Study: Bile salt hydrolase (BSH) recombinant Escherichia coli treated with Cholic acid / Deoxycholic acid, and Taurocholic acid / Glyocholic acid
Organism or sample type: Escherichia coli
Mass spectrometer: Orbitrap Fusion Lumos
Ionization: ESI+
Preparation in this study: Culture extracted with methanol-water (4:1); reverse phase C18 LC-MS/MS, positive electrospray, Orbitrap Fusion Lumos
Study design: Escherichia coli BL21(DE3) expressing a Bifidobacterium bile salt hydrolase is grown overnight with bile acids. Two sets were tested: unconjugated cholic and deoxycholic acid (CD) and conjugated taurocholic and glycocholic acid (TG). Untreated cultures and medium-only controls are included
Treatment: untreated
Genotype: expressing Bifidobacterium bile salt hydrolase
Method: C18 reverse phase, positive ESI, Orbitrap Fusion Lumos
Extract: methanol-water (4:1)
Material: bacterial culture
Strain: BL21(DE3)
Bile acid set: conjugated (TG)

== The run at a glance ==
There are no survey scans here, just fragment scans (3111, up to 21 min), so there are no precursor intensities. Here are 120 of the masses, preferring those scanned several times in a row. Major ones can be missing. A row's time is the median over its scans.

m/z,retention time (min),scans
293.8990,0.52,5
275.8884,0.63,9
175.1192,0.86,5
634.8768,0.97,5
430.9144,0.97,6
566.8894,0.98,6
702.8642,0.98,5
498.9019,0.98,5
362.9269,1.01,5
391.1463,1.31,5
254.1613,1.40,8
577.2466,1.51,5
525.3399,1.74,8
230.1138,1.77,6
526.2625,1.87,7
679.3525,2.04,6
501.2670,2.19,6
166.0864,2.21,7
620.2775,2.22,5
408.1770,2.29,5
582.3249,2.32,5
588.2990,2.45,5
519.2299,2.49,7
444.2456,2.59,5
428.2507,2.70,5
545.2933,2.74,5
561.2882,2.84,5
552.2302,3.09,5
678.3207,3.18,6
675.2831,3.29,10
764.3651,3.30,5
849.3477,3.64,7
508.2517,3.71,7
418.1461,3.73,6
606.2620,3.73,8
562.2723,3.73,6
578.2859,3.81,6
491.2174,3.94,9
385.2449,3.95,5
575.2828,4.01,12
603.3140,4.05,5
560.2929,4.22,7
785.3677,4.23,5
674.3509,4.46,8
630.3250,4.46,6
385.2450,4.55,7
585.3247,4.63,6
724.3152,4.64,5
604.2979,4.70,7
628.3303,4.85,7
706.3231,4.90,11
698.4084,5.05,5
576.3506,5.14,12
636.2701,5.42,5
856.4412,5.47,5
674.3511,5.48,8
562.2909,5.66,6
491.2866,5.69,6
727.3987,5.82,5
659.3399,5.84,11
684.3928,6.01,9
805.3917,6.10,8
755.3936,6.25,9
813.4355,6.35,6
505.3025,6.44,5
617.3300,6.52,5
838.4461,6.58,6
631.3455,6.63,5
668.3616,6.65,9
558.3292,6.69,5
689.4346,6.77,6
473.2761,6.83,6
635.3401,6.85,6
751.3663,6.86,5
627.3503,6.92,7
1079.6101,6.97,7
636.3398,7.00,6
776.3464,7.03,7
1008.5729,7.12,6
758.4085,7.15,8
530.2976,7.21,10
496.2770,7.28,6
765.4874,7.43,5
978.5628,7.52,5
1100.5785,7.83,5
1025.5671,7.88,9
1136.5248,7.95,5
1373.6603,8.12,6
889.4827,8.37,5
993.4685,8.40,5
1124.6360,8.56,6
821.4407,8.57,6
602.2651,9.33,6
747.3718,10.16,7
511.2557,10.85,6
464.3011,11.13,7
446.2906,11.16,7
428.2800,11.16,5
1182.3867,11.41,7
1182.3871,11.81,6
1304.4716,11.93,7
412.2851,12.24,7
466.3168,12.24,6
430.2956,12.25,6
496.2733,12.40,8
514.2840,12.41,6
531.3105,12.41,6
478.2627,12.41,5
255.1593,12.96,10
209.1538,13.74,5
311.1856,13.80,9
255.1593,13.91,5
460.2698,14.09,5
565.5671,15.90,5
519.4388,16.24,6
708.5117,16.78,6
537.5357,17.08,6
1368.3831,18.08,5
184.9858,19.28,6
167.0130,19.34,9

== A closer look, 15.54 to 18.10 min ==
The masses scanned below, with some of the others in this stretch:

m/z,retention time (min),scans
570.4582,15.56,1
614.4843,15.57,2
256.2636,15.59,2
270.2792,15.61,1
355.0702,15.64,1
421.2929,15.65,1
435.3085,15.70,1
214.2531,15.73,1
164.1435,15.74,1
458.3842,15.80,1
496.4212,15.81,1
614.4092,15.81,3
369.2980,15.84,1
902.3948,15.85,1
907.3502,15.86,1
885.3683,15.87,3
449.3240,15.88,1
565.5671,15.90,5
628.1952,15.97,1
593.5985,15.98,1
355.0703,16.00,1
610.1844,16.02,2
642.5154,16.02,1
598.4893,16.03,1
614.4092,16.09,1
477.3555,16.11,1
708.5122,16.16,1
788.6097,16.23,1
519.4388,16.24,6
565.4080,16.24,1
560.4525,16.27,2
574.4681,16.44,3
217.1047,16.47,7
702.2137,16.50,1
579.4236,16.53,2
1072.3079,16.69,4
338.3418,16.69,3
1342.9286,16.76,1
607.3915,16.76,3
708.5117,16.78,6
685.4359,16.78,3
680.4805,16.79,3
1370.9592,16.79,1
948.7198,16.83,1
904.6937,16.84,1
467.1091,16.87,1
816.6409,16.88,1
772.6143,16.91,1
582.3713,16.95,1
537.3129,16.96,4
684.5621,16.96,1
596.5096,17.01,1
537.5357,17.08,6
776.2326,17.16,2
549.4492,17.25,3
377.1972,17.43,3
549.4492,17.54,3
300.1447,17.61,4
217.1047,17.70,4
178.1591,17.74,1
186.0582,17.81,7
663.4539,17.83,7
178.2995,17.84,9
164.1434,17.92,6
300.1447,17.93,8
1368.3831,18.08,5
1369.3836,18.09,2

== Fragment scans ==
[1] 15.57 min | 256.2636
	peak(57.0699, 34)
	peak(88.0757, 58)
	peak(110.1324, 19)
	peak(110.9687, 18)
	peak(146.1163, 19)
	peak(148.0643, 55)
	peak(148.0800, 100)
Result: Ion formula C16H34NO+; adduct and structure open. This scan alone may not settle the call. Much of the strong signal is not assigned to this ion.

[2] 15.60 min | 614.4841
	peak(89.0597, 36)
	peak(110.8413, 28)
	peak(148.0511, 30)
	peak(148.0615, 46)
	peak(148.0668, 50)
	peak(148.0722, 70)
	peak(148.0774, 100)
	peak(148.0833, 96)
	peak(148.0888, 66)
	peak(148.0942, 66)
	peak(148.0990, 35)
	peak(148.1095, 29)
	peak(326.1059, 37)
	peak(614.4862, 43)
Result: Tentative composition C31H68NO10+. This scan alone may not settle the call.

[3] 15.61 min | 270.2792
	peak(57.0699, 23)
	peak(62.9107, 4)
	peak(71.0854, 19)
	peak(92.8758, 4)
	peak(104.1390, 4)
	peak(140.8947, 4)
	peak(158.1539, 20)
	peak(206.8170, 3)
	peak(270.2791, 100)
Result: Ion C17H36NO+, likely [M+H]+ of C17H35NO; structure open.
Peaks:
57.0699 = C4H9+
71.0854 = C5H11+
158.1539 = C9H20NO+
270.2791 = C17H36NO+ (precursor)
Chance of each structure for C17H35NO [M+H]+:
N,N-bis(2-ethylhexyl)formamide, CCCCC(CC)CN(C=O)CC(CC)CCCC: 0.28
N,N-dioctylformamide, CCCCCCCCN(C=O)CCCCCCCC: 0.06
N-octylnonanamide, CCCCCCCCNC(=O)CCCCCCCC: 0.04
none of these: 0.62

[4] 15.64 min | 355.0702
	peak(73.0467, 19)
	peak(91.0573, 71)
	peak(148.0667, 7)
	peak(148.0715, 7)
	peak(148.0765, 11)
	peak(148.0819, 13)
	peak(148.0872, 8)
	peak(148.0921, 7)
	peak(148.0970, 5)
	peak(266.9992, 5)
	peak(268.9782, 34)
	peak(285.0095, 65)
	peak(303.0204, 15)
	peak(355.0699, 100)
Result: Likely siloxane background ion.

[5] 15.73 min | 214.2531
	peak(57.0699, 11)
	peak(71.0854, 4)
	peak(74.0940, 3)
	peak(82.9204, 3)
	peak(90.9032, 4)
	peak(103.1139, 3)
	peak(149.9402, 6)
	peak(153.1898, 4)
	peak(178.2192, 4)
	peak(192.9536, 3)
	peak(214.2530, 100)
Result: Ion formula C14H32N+; adduct and structure open.

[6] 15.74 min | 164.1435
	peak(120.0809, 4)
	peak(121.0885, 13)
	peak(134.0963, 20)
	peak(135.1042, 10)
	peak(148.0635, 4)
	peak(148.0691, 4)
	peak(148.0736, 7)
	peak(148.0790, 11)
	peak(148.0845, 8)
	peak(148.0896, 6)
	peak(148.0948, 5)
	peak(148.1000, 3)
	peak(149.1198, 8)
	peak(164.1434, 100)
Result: Ion formula C11H18N+; adduct and structure open. This scan alone may not settle the call.

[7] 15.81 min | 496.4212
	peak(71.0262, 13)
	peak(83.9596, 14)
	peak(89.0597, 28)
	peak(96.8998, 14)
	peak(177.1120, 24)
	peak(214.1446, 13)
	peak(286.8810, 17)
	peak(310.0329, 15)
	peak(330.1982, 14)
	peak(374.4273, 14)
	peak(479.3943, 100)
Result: Tentative composition C26H58NO7+.
Peaks:
479.3943 = C26H55O7+ loss of NH3
Chance of each structure for C26H54O7 [M+NH4]+:
3,6,9,12,15,18-Hexaoxadotriacontan-1-ol, CCCCCCCCCCCCCCOCCOCCOCCOCCOCCOCCO: 0.20
none of these: 0.80

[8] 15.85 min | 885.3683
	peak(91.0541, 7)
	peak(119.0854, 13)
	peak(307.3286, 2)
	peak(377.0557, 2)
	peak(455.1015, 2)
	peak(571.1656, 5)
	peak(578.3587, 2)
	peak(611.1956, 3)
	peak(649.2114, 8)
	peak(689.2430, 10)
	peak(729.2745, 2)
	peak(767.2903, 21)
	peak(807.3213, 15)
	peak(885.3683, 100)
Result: Tentatively CC(C)(c1ccccc1)c1ccc(OP2(=O)OCC3(CO2)COP(=O)(Oc2ccc(C(C)(C)c4ccccc4)cc2C(C)(C)c2ccccc2)OC3)c(C(C)(C)c2ccccc2)c1 (C53H58O8P2, [M+H]+).
Peaks:
91.0541 = C7H7+
119.0854 = C9H11+
377.0557 = C14H19O8P2+
455.1015 = C20H25O8P2+
611.1956 = C32H37O8P2+
729.2745 = C41H47O8P2+
807.3213 = C47H53O8P2+ loss of C6H6
885.3683 = C53H59O8P2+ (precursor)
Chance of each structure for C53H58O8P2 [M+H]+:
CC(C)(c1ccccc1)c1ccc(OP2(=O)OCC3(CO2)COP(=O)(Oc2ccc(C(C)(C)c4ccccc4)cc2C(C)(C)c2ccccc2)OC3)c(C(C)(C)c2ccccc2)c1: 0.67
none of these: 0.33

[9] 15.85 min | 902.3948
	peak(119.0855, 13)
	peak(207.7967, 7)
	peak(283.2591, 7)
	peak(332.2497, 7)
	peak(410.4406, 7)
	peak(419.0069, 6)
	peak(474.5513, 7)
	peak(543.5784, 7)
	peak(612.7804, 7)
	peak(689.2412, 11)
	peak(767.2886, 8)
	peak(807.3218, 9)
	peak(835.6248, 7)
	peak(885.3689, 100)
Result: Appears at about the same time as scan 8, and together they fit one molecule, C53H58O8P2, as [M+H]+ there and [M+NH4]+ here. That would make the ion C53H62NO8P2+.
Peaks:
119.0855 = C9H11+
419.0069 = C18H13O8P2+
689.2412 = C38H43O8P2+
767.2886 = C44H49O8P2+
807.3218 = C47H53O8P2+ loss of C6H9N
885.3689 = C53H59O8P2+ loss of NH3

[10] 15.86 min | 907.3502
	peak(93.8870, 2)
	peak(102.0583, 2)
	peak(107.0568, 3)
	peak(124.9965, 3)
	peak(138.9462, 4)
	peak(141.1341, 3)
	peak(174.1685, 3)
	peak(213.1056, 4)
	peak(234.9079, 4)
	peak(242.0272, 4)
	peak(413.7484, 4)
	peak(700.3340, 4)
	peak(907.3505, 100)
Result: Appears at about the same time as scan 8, and together they fit one molecule, C53H58O8P2, as [M+H]+ there and [M+Na]+ here. The ion is then C53H58NaO8P2+.

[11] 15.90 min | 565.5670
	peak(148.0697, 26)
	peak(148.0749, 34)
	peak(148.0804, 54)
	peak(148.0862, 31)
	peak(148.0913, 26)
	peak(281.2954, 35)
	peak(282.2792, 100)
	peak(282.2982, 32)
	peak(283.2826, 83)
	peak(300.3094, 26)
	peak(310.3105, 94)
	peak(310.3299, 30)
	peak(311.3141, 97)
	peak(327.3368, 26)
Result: Tentatively N-[2-(hexadecanoylamino)ethyl]octadecanamide, CCCCCCCCCCCCCCCCCC(=O)NCCNC(=O)CCCCCCCCCCCCCCC or a related isomer (C36H72N2O2, [M+H]+). Much of the strong signal is not assigned to this ion.

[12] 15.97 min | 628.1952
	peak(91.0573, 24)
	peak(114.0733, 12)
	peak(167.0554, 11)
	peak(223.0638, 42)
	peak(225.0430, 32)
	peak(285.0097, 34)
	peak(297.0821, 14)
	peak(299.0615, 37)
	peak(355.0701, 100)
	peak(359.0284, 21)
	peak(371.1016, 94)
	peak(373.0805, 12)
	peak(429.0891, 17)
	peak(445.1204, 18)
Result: Likely siloxane background ion.

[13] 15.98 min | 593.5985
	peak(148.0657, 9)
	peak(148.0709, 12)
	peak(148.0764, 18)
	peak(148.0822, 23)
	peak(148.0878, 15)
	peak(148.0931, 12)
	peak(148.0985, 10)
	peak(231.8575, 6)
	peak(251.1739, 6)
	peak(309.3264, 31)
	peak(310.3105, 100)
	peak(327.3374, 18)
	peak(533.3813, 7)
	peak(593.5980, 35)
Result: Tentatively CCCCCCCCCCCCCCCCCC(=O)NCCNC(=O)CCCCCCCCCCCCCCCCC or a related isomer (C38H76N2O2, [M+H]+).
Peaks:
309.3264 = C20H41N2+
310.3105 = C20H40NO+
327.3374 = C20H43N2O+
593.5980 = C38H77N2O2+ (precursor)

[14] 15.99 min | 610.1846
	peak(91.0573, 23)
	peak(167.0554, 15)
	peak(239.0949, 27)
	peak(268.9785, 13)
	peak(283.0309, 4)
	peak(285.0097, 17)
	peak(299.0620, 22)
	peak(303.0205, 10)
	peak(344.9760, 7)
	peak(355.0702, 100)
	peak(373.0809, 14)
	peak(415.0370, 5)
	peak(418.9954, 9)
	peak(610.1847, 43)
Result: Likely siloxane background ion.

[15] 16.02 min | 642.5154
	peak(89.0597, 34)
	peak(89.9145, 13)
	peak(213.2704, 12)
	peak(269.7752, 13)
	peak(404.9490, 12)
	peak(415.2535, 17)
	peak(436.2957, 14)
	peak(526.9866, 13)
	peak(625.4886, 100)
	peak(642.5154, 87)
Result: Tentative composition C33H72NO10+. This scan alone may not settle the call.
Peaks:
89.0597 = C4H9O2+
415.2535 = C18H39O10+
625.4886 = C33H69O10+ loss of NH3
642.5154 = C33H72NO10+ (precursor)
Chance of each structure for C33H68O10 [M+NH4]+:
CCCCCCCCCCCCCCCOCCOCCOCCOCCOCCOCCOCCOCCOCCO: 0.12
none of these: 0.88

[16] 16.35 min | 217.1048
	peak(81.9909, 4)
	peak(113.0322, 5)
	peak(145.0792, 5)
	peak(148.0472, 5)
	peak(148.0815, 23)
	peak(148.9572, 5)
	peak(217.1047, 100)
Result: No confident formula. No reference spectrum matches.

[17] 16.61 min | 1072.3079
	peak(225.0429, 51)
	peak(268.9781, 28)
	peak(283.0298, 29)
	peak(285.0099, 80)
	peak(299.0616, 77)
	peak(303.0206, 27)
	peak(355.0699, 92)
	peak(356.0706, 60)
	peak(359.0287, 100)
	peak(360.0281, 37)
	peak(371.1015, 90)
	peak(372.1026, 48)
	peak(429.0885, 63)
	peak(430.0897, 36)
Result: Likely siloxane background ion. This scan alone may not settle the call.

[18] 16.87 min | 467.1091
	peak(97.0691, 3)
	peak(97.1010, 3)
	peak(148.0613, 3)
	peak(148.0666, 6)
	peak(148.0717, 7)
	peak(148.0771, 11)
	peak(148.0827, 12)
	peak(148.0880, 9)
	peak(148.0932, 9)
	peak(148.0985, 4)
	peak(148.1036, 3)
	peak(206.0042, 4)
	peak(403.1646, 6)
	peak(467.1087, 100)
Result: Low-mass fragments fit 97.1010 C7H13+. No confident formula. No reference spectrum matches.

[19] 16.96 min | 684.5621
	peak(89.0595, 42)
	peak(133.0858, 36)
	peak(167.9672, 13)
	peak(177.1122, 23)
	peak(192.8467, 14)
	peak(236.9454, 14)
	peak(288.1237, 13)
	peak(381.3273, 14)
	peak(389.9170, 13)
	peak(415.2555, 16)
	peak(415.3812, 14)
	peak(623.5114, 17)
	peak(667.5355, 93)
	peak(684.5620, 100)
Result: Tentative composition C36H78NO10+.
Peaks:
667.5355 = C36H75O10+ loss of NH3
684.5620 = C36H78NO10+ (precursor)
Chance of each structure for C36H74O10 [M+NH4]+:
CCCCCCCCCCCCCCCCCCOCCOCCOCCOCCOCCOCCOCCOCCOCCO: 0.16
none of these: 0.84

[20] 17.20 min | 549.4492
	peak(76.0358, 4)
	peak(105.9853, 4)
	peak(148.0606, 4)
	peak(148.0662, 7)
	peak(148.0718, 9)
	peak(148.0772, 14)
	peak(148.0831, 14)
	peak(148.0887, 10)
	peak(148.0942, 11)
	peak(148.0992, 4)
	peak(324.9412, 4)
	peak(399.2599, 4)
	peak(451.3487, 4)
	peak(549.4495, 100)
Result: No confident formula. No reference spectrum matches.

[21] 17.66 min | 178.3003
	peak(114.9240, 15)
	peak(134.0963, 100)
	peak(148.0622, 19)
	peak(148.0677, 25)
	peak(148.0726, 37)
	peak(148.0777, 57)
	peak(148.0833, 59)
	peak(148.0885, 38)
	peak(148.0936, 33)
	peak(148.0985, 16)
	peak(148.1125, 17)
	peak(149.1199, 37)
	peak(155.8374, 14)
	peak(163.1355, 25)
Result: No confident formula. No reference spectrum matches.

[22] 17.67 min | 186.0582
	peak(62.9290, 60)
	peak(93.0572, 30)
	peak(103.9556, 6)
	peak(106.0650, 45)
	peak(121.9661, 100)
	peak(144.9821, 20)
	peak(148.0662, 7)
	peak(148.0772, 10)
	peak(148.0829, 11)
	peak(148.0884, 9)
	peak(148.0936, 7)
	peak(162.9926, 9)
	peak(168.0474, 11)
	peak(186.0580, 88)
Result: Likely metal adduct ion.

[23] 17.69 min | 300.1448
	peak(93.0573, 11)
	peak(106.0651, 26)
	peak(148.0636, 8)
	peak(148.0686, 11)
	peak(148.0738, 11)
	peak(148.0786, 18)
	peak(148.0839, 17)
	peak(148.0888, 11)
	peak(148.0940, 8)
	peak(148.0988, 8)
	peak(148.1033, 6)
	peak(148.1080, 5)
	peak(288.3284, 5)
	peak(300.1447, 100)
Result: Low-mass fragments fit 148.1080 C5H14N3O2+, 106.0651 C7H8N+. No confident formula. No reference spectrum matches.

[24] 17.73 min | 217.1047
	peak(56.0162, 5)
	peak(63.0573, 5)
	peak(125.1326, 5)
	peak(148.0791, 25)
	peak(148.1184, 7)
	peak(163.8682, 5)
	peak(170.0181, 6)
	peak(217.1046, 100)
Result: No confident formula. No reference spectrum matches.

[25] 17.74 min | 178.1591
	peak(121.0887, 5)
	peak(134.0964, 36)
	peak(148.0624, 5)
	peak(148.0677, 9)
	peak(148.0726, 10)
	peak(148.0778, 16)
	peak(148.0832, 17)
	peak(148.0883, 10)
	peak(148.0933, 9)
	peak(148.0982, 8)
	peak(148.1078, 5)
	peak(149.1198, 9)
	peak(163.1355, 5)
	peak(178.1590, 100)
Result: Ion C12H20N+, likely [M+H]+ of C12H19N; structure open.

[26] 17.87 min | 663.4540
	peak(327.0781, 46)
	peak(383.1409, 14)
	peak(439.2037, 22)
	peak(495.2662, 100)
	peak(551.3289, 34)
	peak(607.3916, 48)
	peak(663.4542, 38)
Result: [M+H]+ of C42H63O4P, probably Tris(2,4-di-tert-butylphenyl)phosphate, CC(C)(C)c1ccc(OP(=O)(Oc2ccc(C(C)(C)C)cc2C(C)(C)C)Oc2ccc(C(C)(C)C)cc2C(C)(C)C)c(C(C)(C)C)c1. Likely class: Organic phosphoric acids and derivatives.
Peaks:
327.0781 = C18H16O4P+
383.1409 = C22H24O4P+
439.2037 = C26H32O4P+
495.2662 = C30H40O4P+
551.3289 = C34H48O4P+
607.3916 = C38H56O4P+ loss of C4H8
663.4542 = C42H64O4P+ (precursor)
Chance of each structure for C42H63O4P [M+H]+:
Tris(2,4-di-tert-butylphenyl)phosphate, CC(C)(C)c1ccc(OP(=O)(Oc2ccc(C(C)(C)C)cc2C(C)(C)C)Oc2ccc(C(C)(C)C)cc2C(C)(C)C)c(C(C)(C)C)c1: 0.76
tris(3,5-ditert-butylphenyl) phosphate, CC(C)(C)c1cc(OP(=O)(Oc2cc(C(C)(C)C)cc(C(C)(C)C)c2)Oc2cc(C(C)(C)C)cc(C(C)(C)C)c2)cc(C(C)(C)C)c1: 0.04
none of these: 0.20

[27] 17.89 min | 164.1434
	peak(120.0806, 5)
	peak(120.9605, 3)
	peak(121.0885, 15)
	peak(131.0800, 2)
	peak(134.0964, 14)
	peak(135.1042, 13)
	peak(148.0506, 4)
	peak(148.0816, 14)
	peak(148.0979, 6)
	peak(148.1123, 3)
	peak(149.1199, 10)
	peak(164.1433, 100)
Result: Ion formula C11H18N+; adduct and structure open. This scan alone may not settle the call.

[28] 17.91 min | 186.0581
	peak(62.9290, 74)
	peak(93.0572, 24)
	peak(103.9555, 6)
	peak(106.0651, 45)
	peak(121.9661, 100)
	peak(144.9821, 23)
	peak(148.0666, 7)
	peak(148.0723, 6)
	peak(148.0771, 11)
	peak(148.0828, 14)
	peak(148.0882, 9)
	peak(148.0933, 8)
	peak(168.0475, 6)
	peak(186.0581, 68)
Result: Likely metal adduct ion.

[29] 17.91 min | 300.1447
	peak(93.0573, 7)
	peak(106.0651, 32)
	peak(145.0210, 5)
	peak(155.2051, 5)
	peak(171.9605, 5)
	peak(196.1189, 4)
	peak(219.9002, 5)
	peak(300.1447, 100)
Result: Low-mass fragments fit 106.0651 C7H8N+. Candidate ion formulas, none certain: C14H22NO6+ 0.18. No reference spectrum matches.

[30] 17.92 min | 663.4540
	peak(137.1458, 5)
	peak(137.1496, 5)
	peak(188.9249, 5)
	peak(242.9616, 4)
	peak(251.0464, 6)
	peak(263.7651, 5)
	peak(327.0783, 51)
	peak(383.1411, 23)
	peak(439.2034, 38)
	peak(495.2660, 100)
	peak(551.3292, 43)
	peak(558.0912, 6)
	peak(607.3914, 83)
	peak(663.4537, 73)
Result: Mass differences fit C4H8 to 607.3914. Candidate ion formulas, none certain: C42H64O4P+ 0.67. The first would be C42H63O4P as [M+H]+. If C42H64O4P+: assigned product ions: 607.3914 C38H56O4P+, 551.3292 C34H48O4P+, 495.2660 C30H40O4P+, 439.2034 C26H32O4P+, 383.1411 C22H24O4P+, 327.0783 C18H16O4P+, 251.0464 C12H12O4P+. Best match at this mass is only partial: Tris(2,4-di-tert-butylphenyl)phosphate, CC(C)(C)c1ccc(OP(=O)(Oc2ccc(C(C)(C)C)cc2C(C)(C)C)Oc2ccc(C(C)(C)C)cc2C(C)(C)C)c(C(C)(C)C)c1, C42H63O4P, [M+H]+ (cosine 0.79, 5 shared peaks).

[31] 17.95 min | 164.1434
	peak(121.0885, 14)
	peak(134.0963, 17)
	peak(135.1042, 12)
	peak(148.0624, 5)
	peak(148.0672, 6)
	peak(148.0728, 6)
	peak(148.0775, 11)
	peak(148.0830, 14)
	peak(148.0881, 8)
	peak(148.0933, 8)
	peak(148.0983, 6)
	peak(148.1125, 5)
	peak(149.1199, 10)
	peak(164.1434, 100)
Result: Ion formula C11H18N+; adduct and structure open.

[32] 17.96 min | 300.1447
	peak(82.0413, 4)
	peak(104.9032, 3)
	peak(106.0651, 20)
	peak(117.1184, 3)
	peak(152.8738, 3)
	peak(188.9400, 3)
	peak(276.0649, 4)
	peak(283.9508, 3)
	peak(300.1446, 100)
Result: Low-mass fragments fit 106.0651 C7H8N+. Candidate ion formulas, none certain: C14H22NO6+ 0.11. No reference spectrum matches.

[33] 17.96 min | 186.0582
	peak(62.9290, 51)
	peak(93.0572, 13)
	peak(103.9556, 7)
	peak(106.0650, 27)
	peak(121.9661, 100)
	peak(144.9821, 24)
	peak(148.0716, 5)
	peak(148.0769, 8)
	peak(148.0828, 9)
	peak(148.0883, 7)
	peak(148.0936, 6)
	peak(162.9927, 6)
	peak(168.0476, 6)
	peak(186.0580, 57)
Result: Likely metal adduct ion.

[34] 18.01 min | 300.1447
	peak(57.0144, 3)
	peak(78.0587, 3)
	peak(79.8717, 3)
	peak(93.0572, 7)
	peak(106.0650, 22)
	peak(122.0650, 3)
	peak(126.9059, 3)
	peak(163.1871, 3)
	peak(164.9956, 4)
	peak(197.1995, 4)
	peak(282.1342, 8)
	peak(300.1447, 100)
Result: Mass differences fit H2O to 282.1342. Low-mass fragments fit 106.0650 C7H8N+. Candidate ion formulas, none certain: C14H22NO6+ 0.45. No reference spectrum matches.

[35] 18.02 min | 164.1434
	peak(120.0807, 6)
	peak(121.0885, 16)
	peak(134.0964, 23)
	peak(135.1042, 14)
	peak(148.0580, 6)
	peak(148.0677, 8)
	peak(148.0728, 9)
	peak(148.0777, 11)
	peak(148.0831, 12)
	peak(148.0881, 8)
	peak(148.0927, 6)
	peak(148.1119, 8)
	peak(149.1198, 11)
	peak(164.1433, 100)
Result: Ion formula C11H18N+; adduct and structure open.

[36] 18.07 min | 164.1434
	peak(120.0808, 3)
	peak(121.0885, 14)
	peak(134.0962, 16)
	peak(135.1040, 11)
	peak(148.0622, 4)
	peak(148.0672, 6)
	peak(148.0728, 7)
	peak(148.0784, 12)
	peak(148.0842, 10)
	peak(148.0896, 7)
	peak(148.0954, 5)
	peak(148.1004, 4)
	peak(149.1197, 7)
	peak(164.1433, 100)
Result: Ion formula C11H18N+; adduct and structure open.

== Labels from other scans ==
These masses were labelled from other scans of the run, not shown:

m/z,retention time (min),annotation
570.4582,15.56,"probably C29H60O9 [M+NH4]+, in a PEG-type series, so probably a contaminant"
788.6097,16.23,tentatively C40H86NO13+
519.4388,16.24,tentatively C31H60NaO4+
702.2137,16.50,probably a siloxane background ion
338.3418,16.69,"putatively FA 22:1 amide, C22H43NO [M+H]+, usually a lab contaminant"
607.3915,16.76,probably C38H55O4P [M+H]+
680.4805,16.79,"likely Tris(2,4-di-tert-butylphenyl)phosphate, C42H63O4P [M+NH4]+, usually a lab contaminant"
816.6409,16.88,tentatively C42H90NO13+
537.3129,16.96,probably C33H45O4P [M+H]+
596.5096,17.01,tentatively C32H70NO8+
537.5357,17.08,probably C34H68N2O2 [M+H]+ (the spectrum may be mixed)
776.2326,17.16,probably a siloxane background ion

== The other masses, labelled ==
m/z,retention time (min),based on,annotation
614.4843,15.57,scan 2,"tentatively C31H68NO10+, in a PEG-type series, so probably a contaminant"
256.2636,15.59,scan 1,probably C16H34NO+ (the spectrum may be mixed)
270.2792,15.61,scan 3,probably C17H35NO [M+H]+
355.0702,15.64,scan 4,probably a siloxane background ion
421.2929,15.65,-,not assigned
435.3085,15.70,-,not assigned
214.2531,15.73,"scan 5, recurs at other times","probably C14H32N+ (perhaps background, or a peak's tail)"
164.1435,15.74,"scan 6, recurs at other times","probably C11H18N+ (perhaps background, or a peak's tail)"
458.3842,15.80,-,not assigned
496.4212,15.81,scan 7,tentatively C26H58NO7+
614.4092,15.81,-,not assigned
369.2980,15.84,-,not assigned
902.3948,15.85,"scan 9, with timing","probably [M+NH4]+ of the molecule that gives 885.3683 (C53H58O8P2), usually a lab contaminant"
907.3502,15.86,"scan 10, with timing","probably [M+Na]+ of the molecule that gives 885.3683 (C53H58O8P2), usually a lab contaminant"
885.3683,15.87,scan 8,"tentatively CC(C)(c1ccccc1)c1ccc(OP2(=O)OCC3(CO2)COP(=O)(Oc2ccc(C(C)(C)c4ccccc4)cc2C(C)(C)c2ccccc2)OC3)c(C(C)(C)c2ccccc2)c1, C53H58O8P2 [M+H]+, usually a lab contaminant"
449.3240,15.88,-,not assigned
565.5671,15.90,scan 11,"tentatively N-[2-(hexadecanoylamino)ethyl]octadecanamide or an isomer, C36H72N2O2 [M+H]+ (the spectrum may be mixed), usually a lab contaminant"
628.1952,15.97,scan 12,probably a siloxane background ion
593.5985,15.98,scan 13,"tentatively CCCCCCCCCCCCCCCCCC(=O)NCCNC(=O)CCCCCCCCCCCCCCCCC or an isomer, C38H76N2O2 [M+H]+, usually a lab contaminant"
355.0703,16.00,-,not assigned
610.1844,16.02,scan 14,probably a siloxane background ion
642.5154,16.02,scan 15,tentatively C33H72NO10+
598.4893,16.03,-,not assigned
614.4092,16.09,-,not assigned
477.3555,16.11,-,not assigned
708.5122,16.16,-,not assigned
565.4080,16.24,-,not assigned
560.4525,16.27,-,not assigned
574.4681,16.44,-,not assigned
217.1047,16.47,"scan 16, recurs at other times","not assigned (perhaps background, or a peak's tail)"
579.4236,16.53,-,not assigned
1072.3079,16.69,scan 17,probably a siloxane background ion
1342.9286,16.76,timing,"probably [2M+NH4]+ of the molecule that gives 680.4805 (likely Tris(2,4-di-tert-butylphenyl)phosphate), usually a lab contaminant"
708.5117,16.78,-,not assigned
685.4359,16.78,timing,"probably [M+Na]+ of the molecule that gives 680.4805 (likely Tris(2,4-di-tert-butylphenyl)phosphate), usually a lab contaminant"
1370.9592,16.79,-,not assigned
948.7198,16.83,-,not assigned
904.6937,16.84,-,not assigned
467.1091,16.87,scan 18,not assigned
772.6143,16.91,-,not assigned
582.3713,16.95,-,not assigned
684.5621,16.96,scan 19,tentatively C36H78NO10+
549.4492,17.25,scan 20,not assigned
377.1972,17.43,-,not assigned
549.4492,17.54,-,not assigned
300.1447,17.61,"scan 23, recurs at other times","not assigned (perhaps background, or a peak's tail)"
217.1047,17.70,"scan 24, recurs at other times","not assigned (perhaps background, or a peak's tail)"
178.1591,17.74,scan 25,probably C12H19N [M+H]+
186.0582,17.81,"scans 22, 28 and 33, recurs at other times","probably a metal adduct ion (perhaps background, or a peak's tail)"
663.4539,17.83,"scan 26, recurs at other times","likely Tris(2,4-di-tert-butylphenyl)phosphate, C42H63O4P [M+H]+, usually a lab contaminant (perhaps background, or a peak's tail)"
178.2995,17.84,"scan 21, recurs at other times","not assigned (perhaps background, or a peak's tail)"
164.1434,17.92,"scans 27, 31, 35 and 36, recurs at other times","probably C11H18N+ (perhaps background, or a peak's tail)"
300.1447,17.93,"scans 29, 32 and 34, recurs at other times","not assigned (perhaps background, or a peak's tail)"
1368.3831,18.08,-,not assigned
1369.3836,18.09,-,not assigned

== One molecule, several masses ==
- At 15.87 min, 3 masses probably come from one molecule, tentatively CC(C)(c1ccccc1)c1ccc(OP2(=O)OCC3(CO2)COP(=O)(Oc2ccc(C(C)(C)c4ccccc4)cc2C(C)(C)c2ccccc2)OC3)c(C(C)(C)c2ccccc2)c1 (C53H58O8P2), usually a lab contaminant: 885.3683 [M+H]+, 907.3502 [M+Na]+ and 902.3948 [M+NH4]+.
- At 16.79 min, 3 masses probably come from one molecule, likely Tris(2,4-di-tert-butylphenyl)phosphate (C42H63O4P), usually a lab contaminant: 680.4805 [M+NH4]+, 685.4359 [M+Na]+ and 1342.9286 [2M+NH4]+.